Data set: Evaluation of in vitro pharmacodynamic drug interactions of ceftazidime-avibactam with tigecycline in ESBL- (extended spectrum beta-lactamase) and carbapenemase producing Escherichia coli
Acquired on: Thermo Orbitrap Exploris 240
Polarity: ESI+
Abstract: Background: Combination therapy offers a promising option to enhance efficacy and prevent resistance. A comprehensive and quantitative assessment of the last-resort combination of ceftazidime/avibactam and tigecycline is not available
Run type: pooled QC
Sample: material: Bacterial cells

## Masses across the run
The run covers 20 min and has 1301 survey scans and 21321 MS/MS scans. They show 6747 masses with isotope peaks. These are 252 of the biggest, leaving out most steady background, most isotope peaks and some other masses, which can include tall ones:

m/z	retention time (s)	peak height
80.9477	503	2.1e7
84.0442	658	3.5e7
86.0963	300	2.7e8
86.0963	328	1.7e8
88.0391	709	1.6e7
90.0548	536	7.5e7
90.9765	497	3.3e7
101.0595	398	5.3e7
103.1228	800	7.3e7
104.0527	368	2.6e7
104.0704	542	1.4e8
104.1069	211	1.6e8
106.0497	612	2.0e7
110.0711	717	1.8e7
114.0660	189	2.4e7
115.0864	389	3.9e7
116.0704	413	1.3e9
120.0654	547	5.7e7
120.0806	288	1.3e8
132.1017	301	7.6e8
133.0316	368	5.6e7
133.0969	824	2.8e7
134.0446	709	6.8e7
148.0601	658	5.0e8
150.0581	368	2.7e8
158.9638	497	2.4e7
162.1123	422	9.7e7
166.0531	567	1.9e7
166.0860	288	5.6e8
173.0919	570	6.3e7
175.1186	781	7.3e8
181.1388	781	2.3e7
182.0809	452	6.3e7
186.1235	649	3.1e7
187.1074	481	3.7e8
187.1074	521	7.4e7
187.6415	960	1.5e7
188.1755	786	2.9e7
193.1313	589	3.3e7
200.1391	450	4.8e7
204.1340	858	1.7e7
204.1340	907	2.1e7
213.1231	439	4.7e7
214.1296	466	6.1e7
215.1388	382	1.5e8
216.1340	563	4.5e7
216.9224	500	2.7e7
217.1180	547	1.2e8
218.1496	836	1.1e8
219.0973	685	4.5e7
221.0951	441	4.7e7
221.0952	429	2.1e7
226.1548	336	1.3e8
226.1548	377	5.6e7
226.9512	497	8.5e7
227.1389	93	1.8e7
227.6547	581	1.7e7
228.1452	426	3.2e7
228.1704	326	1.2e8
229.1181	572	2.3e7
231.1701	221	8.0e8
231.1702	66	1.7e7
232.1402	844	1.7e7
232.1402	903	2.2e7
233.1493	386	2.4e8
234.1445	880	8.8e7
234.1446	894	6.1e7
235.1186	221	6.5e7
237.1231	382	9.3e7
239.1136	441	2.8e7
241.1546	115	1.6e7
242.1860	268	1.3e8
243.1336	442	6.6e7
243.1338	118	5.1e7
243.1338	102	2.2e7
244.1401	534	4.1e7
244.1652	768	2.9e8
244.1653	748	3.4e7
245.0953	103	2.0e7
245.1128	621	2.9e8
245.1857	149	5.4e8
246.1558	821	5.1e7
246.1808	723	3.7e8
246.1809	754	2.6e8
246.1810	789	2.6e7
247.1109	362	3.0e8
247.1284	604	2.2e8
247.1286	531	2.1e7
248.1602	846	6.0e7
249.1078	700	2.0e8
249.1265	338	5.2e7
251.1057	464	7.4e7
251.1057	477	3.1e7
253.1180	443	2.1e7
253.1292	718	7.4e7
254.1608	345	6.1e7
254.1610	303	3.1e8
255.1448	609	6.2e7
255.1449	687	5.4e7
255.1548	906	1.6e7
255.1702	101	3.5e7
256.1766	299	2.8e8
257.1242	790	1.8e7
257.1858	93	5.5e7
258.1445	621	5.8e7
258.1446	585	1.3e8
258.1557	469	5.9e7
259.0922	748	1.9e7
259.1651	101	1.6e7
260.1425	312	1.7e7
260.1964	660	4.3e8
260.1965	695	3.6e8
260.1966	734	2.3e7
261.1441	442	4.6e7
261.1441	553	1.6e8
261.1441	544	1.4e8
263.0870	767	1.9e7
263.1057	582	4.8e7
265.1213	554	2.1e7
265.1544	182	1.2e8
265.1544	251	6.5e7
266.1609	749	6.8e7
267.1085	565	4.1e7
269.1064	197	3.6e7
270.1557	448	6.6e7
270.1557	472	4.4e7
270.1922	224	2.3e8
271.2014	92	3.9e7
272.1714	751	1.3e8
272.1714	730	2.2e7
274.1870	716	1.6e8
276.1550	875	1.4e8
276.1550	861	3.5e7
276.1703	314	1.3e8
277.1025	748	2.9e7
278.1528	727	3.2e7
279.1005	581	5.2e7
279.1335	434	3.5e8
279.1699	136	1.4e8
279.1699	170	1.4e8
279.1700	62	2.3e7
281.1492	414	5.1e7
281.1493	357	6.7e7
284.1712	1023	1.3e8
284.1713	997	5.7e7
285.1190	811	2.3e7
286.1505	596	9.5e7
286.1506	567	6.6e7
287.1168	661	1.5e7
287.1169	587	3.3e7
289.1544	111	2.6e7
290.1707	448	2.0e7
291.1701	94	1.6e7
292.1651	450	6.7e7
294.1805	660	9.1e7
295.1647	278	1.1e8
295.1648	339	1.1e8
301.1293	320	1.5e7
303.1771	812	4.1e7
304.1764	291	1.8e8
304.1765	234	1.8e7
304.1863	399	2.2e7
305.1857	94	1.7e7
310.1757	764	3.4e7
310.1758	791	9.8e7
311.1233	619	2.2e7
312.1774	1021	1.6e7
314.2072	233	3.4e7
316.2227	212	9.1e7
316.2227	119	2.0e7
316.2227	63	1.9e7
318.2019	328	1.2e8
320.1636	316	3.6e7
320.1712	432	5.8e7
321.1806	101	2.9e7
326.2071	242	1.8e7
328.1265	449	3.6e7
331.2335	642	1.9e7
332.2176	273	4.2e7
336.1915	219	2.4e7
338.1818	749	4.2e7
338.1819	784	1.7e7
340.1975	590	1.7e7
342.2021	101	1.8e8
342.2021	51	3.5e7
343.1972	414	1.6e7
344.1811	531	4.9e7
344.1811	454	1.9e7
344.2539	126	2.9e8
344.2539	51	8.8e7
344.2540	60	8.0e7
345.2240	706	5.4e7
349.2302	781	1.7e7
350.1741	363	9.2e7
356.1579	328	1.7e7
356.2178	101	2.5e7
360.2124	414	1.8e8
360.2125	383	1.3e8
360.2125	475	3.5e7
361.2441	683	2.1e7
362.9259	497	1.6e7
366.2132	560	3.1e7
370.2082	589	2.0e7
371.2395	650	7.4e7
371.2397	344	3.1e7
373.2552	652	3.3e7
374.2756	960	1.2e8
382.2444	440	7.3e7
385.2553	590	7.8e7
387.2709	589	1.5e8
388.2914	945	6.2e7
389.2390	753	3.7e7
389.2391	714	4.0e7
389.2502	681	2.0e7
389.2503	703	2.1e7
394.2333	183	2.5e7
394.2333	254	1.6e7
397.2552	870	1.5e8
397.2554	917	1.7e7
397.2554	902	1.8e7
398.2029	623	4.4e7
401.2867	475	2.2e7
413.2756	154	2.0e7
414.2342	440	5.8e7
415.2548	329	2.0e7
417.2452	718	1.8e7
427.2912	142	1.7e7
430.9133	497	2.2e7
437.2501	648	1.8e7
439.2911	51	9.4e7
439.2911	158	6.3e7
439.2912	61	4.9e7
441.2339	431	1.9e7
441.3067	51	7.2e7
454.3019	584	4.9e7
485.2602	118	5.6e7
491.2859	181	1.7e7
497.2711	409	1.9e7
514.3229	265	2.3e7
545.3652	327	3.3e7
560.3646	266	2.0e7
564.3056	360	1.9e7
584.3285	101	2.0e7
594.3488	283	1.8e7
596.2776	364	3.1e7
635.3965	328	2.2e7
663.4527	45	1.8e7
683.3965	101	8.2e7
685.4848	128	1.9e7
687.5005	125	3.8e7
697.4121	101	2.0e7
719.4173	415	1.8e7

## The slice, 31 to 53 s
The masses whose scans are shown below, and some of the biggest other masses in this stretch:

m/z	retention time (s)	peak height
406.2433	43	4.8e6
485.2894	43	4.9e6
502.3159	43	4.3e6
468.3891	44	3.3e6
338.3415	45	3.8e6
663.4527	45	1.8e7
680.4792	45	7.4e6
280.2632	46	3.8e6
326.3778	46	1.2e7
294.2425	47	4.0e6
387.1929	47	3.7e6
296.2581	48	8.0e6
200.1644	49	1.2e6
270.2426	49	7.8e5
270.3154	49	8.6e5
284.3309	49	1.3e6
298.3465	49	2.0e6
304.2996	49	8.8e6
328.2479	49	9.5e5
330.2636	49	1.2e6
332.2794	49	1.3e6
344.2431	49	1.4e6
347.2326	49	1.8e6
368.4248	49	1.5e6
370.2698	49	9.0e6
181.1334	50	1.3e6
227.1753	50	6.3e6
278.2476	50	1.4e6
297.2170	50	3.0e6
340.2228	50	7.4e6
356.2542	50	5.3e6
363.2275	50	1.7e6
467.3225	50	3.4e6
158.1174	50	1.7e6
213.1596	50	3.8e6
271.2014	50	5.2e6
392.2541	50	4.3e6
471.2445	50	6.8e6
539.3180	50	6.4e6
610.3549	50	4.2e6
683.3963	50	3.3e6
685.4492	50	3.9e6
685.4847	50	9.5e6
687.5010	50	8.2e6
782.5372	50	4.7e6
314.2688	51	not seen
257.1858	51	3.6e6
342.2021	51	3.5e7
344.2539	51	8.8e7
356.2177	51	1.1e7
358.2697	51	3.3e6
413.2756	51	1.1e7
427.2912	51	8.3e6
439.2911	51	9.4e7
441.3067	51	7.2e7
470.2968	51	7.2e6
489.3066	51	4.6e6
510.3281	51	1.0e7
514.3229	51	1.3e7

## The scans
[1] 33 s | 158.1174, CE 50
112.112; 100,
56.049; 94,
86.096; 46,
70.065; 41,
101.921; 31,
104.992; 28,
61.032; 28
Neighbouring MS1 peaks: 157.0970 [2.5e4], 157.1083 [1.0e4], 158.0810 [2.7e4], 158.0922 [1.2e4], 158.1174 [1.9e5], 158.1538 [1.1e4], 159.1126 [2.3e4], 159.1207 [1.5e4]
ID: Ion C8H16NO2+, likely [M+H]+ of C8H15NO2; structure open.
Peaks:
- 56.049 C3H6N+
- 70.065 C4H8N+ (loss of C4H8O2)
- 86.096 C5H12N+ (loss of C3H4O2)
- 112.112 C7H14N+ (loss of CH2O2)
Chance of each structure for C8H15NO2 [M+H]+:
- 2-(ethenylamino)-4-methylpentanoic acid, C=CNC(CC(C)C)C(=O)O (7%)
- 2-methyl-4-(2-methylpropyl)-1,3-oxazolidin-5-one, CC(C)CC1NC(C)OC1=O (4%)
- not listed (89%)

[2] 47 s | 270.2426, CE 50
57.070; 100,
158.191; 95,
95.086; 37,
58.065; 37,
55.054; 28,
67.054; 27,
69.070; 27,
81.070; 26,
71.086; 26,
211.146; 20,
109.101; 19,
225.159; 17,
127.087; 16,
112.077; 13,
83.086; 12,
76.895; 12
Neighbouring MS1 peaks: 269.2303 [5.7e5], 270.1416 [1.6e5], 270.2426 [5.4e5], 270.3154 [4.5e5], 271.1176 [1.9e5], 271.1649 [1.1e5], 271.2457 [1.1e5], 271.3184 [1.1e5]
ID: Ion formula C16H32NO2+; adduct and structure open.
Peaks:
- 55.054 C4H7+
- 57.070 C4H9+
- 58.065 C3H8N+
- 67.054 C5H7+
- 69.070 C5H9+
- 71.086 C5H11+
- 81.070 C6H9+
- 83.086 C6H11+
- 95.086 C7H11+
- 109.101 C8H13+
- 158.191 C10H24N+

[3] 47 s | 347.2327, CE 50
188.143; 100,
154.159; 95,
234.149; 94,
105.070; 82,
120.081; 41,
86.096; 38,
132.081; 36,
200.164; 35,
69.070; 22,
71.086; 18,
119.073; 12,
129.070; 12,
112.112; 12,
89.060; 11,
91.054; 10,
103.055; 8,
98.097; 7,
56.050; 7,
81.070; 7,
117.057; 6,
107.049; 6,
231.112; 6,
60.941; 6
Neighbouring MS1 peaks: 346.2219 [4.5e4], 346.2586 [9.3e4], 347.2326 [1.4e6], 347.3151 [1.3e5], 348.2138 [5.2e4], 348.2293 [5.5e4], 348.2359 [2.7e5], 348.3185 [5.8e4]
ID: Ion formula C20H31N2O3+; adduct and structure open. Class: Carboxylic acids and derivatives.
Peaks:
- 56.050 C3H6N+
- 69.070 C5H9+
- 71.086 C5H11+
- 81.070 C6H9+
- 86.096 C5H12N+
- 91.054 C7H7+
- 98.097 C6H12N+
- 103.055 C8H7+
- 105.070 C8H9+
- 107.049 C7H7O+
- 112.112 C7H14N+
- 119.073 C8H9N+•
- 120.081 C8H10N+
- 129.070 C10H9+
- 132.081 C9H10N+
- 154.159 C10H20N+
- 188.143 C13H18N+
- 200.164 C11H22NO2+
- 231.112 C13H15N2O2+
- 234.149 C14H20NO2+

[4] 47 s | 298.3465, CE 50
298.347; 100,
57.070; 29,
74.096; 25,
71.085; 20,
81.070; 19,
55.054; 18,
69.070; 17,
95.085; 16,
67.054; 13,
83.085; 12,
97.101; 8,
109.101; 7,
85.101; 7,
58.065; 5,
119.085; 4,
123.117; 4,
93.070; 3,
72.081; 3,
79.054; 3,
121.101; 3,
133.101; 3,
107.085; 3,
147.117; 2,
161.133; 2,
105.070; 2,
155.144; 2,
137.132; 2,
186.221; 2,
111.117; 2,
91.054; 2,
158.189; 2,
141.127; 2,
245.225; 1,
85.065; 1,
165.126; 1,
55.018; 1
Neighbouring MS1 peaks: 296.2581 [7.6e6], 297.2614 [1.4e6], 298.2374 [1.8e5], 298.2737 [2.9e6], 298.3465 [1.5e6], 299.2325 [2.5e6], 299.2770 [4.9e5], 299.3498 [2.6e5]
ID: Ion formula C20H44N+; adduct and structure open.
Peaks:
- 55.054 C4H7+
- 57.070 C4H9+
- 58.065 C3H8N+
- 69.070 C5H9+
- 71.085 C5H11+
- 72.081 C4H10N+
- 74.096 C4H12N+
- 83.085 C6H11+
- 85.101 C6H13+
- 97.101 C7H13+
- 111.117 C8H15+
- 158.189 C10H24N+
- 186.221 C12H28N+
- 298.347 C20H44N+ precursor
Chance of each structure for C20H44N [M]+:
- Ethyl-hexadecyl-dimethylammonium, CCCCCCCCCCCCCCCC[N+](C)(C)CC (15%)
- not listed (85%)

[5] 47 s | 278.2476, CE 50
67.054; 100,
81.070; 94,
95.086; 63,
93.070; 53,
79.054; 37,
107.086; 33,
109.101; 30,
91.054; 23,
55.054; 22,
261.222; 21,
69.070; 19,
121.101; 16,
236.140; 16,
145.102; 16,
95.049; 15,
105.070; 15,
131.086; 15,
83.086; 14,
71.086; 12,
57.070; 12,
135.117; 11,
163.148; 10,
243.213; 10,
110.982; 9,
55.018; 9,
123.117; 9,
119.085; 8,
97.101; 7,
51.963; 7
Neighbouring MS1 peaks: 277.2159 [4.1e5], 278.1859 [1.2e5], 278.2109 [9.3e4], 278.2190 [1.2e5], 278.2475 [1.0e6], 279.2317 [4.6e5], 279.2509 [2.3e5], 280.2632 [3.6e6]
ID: Ion formula C18H32NO+; adduct and structure open.
Peaks:
- 55.018 C3H3O+
- 55.054 C4H7+
- 57.070 C4H9+
- 67.054 C5H7+
- 69.070 C5H9+
- 71.086 C5H11+
- 79.054 C6H7+
- 81.070 C6H9+
- 83.086 C6H11+
- 91.054 C7H7+
- 93.070 C7H9+
- 95.049 C6H7O+
- 95.086 C7H11+
- 97.101 C7H13+
- 105.070 C8H9+
- 107.086 C8H11+
- 109.101 C8H13+
- 119.085 C9H11+
- 121.101 C9H13+
- 123.117 C9H15+
- 131.086 C10H11+
- 135.117 C10H15+
- 163.148 C12H19+

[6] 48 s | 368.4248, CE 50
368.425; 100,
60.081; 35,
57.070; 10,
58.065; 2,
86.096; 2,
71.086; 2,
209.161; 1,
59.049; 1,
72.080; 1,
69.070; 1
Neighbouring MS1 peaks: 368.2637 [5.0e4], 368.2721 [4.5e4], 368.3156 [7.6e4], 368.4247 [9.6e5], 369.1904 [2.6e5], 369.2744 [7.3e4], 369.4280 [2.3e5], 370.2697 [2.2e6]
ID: Ion formula C25H54N+; adduct and structure open.
Peaks:
- 57.070 C4H9+
- 58.065 C3H8N+
- 60.081 C3H10N+
- 71.086 C5H11+
- 86.096 C5H12N+
- 368.425 C25H54N+ precursor

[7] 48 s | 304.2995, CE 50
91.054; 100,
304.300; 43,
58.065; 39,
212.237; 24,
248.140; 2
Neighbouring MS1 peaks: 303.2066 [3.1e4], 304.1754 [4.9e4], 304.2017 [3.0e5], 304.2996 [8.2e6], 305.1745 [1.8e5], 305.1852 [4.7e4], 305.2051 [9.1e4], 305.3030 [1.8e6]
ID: Ion formula C21H38N+; adduct and structure open.
Peaks:
- 58.065 C3H8N+
- 91.054 C7H7+
- 212.237 C14H30N+ (loss of C7H8)
- 304.300 C21H38N+ precursor

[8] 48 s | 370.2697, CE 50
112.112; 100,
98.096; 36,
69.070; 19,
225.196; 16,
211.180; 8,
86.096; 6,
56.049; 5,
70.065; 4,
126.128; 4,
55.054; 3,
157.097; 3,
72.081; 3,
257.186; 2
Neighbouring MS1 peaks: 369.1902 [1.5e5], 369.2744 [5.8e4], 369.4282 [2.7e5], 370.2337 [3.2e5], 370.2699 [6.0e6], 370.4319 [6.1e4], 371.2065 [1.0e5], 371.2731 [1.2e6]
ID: Ion C19H36N3O4+, likely [M+H]+ of C19H35N3O4; structure open.
Peaks:
- 56.049 C3H6N+
- 69.070 C5H9+
- 86.096 C5H12N+
- 98.096 C6H12N+
- 112.112 C7H14N+
- 211.180 C12H23N2O+
- 225.196 C13H25N2O+

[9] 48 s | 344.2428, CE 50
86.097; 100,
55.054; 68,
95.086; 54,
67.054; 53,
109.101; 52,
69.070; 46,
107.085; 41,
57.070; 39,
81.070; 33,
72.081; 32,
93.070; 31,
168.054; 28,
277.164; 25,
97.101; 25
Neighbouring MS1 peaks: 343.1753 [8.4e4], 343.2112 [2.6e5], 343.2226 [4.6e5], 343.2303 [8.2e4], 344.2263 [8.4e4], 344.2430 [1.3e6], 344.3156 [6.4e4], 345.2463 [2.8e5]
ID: Ion C18H34NO5+, likely [M+H]+ of C18H33NO5; structure open.
Peaks:
- 55.054 C4H7+
- 57.070 C4H9+
- 67.054 C5H7+
- 69.070 C5H9+
- 72.081 C4H10N+
- 81.070 C6H9+
- 86.097 C5H12N+
- 93.070 C7H9+
- 95.086 C7H11+
- 97.101 C7H13+
- 107.085 C8H11+
- 109.101 C8H13+

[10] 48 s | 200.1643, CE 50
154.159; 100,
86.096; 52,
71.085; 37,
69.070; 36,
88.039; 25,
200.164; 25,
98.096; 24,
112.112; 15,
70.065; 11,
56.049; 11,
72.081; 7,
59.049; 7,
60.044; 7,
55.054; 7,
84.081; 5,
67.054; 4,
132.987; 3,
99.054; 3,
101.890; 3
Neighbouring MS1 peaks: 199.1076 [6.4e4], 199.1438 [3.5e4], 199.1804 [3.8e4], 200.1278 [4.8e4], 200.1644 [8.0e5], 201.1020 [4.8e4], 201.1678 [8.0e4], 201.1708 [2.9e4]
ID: Appears at about the same time as scan 3, which has this ion among its fragments, so it may be a piece formed before the scan. Going by this scan only: Ion formula C11H22NO2+; adduct and structure open.
Peaks:
- 55.054 C4H7+
- 56.049 C3H6N+
- 59.049 C3H7O+
- 60.044 C2H6NO+
- 67.054 C5H7+
- 69.070 C5H9+
- 70.065 C4H8N+
- 71.085 C5H11+
- 72.081 C4H10N+
- 84.081 C5H10N+
- 86.096 C5H12N+
- 88.039 C3H6NO2+
- 98.096 C6H12N+
- 112.112 C7H14N+ (loss of C4H8O2)
- 154.159 C10H20N+ (loss of CH2O2)
- 200.164 C11H22NO2+ precursor

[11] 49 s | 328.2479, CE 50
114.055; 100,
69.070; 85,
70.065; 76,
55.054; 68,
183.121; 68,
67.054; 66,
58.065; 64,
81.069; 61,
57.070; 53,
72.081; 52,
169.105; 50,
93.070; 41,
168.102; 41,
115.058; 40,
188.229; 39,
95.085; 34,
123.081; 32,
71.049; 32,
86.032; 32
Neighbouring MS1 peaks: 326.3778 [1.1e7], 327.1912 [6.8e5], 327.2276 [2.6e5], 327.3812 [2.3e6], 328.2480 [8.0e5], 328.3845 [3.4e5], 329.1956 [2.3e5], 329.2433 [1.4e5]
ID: Ion formula C18H34NO4+; adduct and structure open.
Peaks:
- 55.054 C4H7+
- 57.070 C4H9+
- 58.065 C3H8N+
- 67.054 C5H7+
- 69.070 C5H9+
- 70.065 C4H8N+
- 71.049 C4H7O+
- 72.081 C4H10N+
- 81.069 C6H9+
- 93.070 C7H9+
- 95.085 C7H11+
- 114.055 C5H8NO2+
- 123.081 C8H11O+
- 168.102 C9H14NO2+
Chance of each structure for C18H33NO4 [M+H]+:
- 10-nitrooleic acid, CCCCCCCCC(=CCCCCCCCC(=O)O)[N+](=O)[O-] (28%)
- 9-nitrooctadecenoic acid, CCCCCCCCC=C(CCCCCCCC(=O)O)[N+](=O)[O-] (7%)
- not listed (65%)

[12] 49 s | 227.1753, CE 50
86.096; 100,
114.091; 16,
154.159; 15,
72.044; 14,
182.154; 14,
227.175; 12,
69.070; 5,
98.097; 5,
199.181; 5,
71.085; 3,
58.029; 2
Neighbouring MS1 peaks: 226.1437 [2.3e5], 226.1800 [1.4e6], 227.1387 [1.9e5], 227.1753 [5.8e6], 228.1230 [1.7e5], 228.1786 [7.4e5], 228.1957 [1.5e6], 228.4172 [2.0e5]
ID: Ion formula C12H23N2O2+; adduct and structure open. Class: Carboxylic acids and derivatives.
Peaks:
- 69.070 C5H9+
- 72.044 C3H6NO+
- 86.096 C5H12N+
- 98.097 C6H12N+
- 114.091 C6H12NO+
- 154.159 C10H20N+ (loss of C2H3NO2)
- 182.154 C11H20NO+ (loss of CH3NO)
- 199.181 C11H23N2O+ (loss of CO)
- 227.175 C12H23N2O2+ precursor

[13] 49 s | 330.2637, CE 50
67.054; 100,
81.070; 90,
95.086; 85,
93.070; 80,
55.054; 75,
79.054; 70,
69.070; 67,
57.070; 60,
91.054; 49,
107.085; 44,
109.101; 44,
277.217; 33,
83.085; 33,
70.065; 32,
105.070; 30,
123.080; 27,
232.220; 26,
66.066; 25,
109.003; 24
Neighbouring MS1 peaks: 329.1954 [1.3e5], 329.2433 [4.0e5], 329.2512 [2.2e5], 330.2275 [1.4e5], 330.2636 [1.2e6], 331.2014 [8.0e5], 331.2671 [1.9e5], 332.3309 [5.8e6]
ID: Ion formula C18H36NO4+; adduct and structure open.
Peaks:
- 55.054 C4H7+
- 57.070 C4H9+
- 67.054 C5H7+
- 69.070 C5H9+
- 79.054 C6H7+
- 81.070 C6H9+
- 83.085 C6H11+
- 91.054 C7H7+
- 93.070 C7H9+
- 95.086 C7H11+
- 105.070 C8H9+
- 107.085 C8H11+
- 109.101 C8H13+
- 123.080 C8H11O+

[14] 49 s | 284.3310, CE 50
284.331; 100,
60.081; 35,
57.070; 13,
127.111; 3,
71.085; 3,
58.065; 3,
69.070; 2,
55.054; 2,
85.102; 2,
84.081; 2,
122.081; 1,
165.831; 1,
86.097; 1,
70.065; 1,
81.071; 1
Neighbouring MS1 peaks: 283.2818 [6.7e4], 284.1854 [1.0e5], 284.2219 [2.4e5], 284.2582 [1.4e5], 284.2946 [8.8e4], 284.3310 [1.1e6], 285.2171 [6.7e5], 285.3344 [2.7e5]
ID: Ion C19H42N+, likely [M]+ of C19H42N; structure open. Class: Organonitrogen compounds.
Peaks:
- 55.054 C4H7+
- 57.070 C4H9+
- 58.065 C3H8N+
- 60.081 C3H10N+
- 69.070 C5H9+
- 71.085 C5H11+
- 85.102 C6H13+
- 284.331 C19H42N+ precursor
Chance of each structure for C19H42N [M]+:
- cetrimonium, CCCCCCCCCCCCCCCC[N+](C)(C)C (17%)
- not listed (83%)

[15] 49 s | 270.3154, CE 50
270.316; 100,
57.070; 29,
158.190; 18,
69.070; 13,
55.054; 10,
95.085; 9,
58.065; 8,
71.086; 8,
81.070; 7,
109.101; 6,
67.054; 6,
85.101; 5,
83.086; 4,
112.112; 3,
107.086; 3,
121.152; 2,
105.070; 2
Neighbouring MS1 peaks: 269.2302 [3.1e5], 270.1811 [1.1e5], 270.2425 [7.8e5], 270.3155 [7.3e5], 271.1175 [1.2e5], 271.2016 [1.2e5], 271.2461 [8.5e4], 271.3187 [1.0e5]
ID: Ion formula C18H40N+; adduct and structure open.
Peaks:
- 55.054 C4H7+
- 57.070 C4H9+
- 58.065 C3H8N+
- 69.070 C5H9+
- 71.086 C5H11+
- 83.086 C6H11+
- 85.101 C6H13+
- 158.190 C10H24N+
- 270.316 C18H40N+ precursor

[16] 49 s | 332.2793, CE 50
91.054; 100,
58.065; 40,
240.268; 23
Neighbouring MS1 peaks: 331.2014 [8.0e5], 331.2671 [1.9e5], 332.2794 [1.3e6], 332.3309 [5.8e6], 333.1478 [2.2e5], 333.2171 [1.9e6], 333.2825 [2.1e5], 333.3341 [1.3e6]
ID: Ion formula C18H38NO4+; adduct and structure open. Class: Fatty Acyls.
Peaks:
- 91.054 C7H7+
- 240.268 C16H34N+ (loss of C2H4O4)

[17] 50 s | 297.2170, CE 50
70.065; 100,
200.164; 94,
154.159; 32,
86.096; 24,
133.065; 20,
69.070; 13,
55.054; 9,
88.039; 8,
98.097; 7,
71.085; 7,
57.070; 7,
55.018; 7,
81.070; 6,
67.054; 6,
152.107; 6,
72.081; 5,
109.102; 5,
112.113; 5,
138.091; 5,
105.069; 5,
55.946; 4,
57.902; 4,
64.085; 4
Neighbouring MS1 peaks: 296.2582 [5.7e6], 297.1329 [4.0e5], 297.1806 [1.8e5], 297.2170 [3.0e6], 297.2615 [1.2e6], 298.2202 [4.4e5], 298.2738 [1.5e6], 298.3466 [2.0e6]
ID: Ion formula C16H29N2O3+; adduct and structure open.
Peaks:
- 55.018 C3H3O+
- 55.054 C4H7+
- 57.070 C4H9+
- 67.054 C5H7+
- 69.070 C5H9+
- 70.065 C4H8N+
- 71.085 C5H11+
- 72.081 C4H10N+
- 81.070 C6H9+
- 86.096 C5H12N+
- 88.039 C3H6NO2+
- 98.097 C6H12N+
- 105.069 C8H9+
- 109.102 C8H13+
- 112.113 C7H14N+
- 133.065 C9H9O+
- 138.091 C8H12NO+
- 152.107 C9H14NO+
- 154.159 C10H20N+
- 200.164 C11H22NO2+ (loss of C5H7NO)

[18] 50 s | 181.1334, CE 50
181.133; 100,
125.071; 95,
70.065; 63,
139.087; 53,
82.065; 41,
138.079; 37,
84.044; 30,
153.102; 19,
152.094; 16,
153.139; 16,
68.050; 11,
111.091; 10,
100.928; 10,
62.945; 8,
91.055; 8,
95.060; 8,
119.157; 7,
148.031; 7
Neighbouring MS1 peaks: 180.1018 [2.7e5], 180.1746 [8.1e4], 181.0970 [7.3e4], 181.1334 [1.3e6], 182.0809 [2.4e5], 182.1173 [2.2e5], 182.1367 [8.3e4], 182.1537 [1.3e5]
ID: Ion formula C10H17N2O+; adduct and structure open.
Peaks:
- 68.050 C4H6N+
- 70.065 C4H8N+
- 82.065 C5H8N+ (loss of C5H9NO)
- 84.044 C4H6NO+ (loss of C6H11N)
- 91.055 C7H7+ (loss of C3H10N2O)
- 95.060 C5H7N2+ (loss of C5H10O)
- 111.091 C6H11N2+ (loss of C4H6O)
- 125.071 C6H9N2O+ (loss of C4H8)
- 138.079 C7H10N2O+•
- 139.087 C7H11N2O+ (loss of C3H6)
- 152.094 C8H12N2O+•
- 153.102 C8H13N2O+ (loss of C2H4)
- 153.139 C9H17N2+ (loss of CO)
- 181.133 C10H17N2O+ precursor

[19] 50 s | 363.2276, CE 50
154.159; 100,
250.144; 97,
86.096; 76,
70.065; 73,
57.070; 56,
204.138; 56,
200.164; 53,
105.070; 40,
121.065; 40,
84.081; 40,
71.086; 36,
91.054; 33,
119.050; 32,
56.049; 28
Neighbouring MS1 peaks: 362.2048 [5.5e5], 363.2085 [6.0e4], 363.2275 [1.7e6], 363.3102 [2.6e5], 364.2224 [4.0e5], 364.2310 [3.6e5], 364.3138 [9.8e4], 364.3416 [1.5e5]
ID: Tentative composition C20H31N2O4+.
Peaks:
- 56.049 C3H6N+
- 57.070 C4H9+
- 70.065 C4H8N+
- 71.086 C5H11+
- 84.081 C5H10N+
- 86.096 C5H12N+
- 91.054 C7H7+
- 105.070 C8H9+
- 119.050 C8H7O+
- 121.065 C8H9O+
- 154.159 C10H20N+
- 200.164 C11H22NO2+
- 204.138 C13H18NO+
- 250.144 C14H20NO3+

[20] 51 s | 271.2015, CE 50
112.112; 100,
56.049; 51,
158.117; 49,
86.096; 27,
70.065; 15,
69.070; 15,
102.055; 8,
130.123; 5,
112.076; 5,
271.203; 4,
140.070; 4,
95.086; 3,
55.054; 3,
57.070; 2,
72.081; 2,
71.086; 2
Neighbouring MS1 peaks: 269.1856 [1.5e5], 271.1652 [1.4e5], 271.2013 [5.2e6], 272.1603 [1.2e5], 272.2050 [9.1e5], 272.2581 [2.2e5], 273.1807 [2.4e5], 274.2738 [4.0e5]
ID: Ion C14H27N2O3+, likely [M+H]+ of C14H26N2O3; structure open.
Peaks:
- 56.049 C3H6N+
- 69.070 C5H9+
- 70.065 C4H8N+
- 86.096 C5H12N+
- 102.055 C4H8NO2+
- 112.076 C6H10NO+
- 112.112 C7H14N+
- 130.123 C7H16NO+
- 140.070 C7H10NO2+
- 158.117 C8H16NO2+
- 271.203 C14H27N2O3+ precursor

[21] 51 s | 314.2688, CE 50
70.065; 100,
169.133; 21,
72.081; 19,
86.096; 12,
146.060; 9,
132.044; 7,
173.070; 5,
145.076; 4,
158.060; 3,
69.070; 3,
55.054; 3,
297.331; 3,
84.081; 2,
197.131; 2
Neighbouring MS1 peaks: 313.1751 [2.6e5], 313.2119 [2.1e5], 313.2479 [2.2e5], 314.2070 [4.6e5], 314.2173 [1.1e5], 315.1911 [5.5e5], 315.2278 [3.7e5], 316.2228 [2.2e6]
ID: Ion formula C18H36NO3+; adduct and structure open.
Peaks:
- 70.065 C4H8N+
- 72.081 C4H10N+
- 86.096 C5H12N+

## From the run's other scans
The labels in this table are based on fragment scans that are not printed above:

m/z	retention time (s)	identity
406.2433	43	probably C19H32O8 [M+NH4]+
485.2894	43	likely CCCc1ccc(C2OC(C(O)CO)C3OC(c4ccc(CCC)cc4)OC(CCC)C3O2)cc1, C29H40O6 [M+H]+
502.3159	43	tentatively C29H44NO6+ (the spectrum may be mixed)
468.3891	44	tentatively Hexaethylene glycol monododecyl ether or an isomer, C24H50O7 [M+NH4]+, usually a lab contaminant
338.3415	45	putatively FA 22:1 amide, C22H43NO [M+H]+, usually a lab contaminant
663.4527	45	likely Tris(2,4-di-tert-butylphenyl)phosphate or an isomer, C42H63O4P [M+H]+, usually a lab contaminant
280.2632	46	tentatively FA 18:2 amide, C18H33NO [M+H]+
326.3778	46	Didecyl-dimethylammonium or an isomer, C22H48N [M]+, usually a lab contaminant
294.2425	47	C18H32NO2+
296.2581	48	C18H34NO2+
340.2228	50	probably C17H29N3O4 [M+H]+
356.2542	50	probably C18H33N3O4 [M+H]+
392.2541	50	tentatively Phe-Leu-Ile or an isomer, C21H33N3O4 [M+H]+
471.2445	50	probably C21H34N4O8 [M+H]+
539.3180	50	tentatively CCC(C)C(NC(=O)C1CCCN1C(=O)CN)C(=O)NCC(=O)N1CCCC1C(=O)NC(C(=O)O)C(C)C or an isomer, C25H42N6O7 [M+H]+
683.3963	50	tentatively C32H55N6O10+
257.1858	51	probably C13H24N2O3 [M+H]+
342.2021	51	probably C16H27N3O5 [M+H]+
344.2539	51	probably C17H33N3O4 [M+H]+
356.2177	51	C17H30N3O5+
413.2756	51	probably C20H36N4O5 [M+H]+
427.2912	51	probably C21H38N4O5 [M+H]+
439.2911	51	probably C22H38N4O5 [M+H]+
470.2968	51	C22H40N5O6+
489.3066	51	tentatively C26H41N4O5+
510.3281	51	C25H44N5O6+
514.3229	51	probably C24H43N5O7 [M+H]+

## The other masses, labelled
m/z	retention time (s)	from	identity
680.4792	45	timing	probably [M+NH4]+ of the molecule that gives 663.4527 (likely Tris(2,4-di-tert-butylphenyl)phosphate or an isomer), usually a lab contaminant
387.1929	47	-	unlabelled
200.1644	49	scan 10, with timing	C11H22NO2+, probably an in-source fragment of the molecule that gives 347.2326 (C20H31N2O3+)
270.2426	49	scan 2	C16H32NO2+
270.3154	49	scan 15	C18H40N+
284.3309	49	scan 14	probably C19H42N [M]+
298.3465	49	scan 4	C20H44N+
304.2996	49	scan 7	C21H38N+
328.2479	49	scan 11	C18H34NO4+
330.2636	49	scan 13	C18H36NO4+
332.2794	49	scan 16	C18H38NO4+
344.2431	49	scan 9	probably C18H33NO5 [M+H]+
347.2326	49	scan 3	C20H31N2O3+
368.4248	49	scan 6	C25H54N+
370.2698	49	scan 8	probably C19H35N3O4 [M+H]+
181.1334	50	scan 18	C10H17N2O+
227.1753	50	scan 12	C12H23N2O2+
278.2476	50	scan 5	C18H32NO+
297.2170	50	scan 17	C16H29N2O3+
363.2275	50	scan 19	tentatively C20H31N2O4+
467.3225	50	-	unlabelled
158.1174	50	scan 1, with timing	C8H16NO2+, probably an in-source fragment of the molecule that gives 271.2014 (C14H26N2O3)
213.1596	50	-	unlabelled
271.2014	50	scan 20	probably C14H26N2O3 [M+H]+
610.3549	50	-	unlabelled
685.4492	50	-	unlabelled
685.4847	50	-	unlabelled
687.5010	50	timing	probably [2M+H]+ of the molecule that gives 344.2539 (C17H33N3O4)
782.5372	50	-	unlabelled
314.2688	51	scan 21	C18H36NO3+ (not in the survey scan, so doubtful)
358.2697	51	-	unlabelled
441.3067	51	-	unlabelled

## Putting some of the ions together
- At 45 s, 2 masses probably come from one molecule, likely Tris(2,4-di-tert-butylphenyl)phosphate or an isomer (C42H63O4P), usually a lab contaminant: 663.4527 [M+H]+ and 680.4792 [M+NH4]+.
- At 50 s, 2 masses probably come from one molecule, C14H26N2O3: 271.2014 [M+H]+ and 158.1174 fragment.
- At 51 s, 2 masses probably come from one molecule, C17H33N3O4: 344.2539 [M+H]+ and 687.5010 [2M+H]+.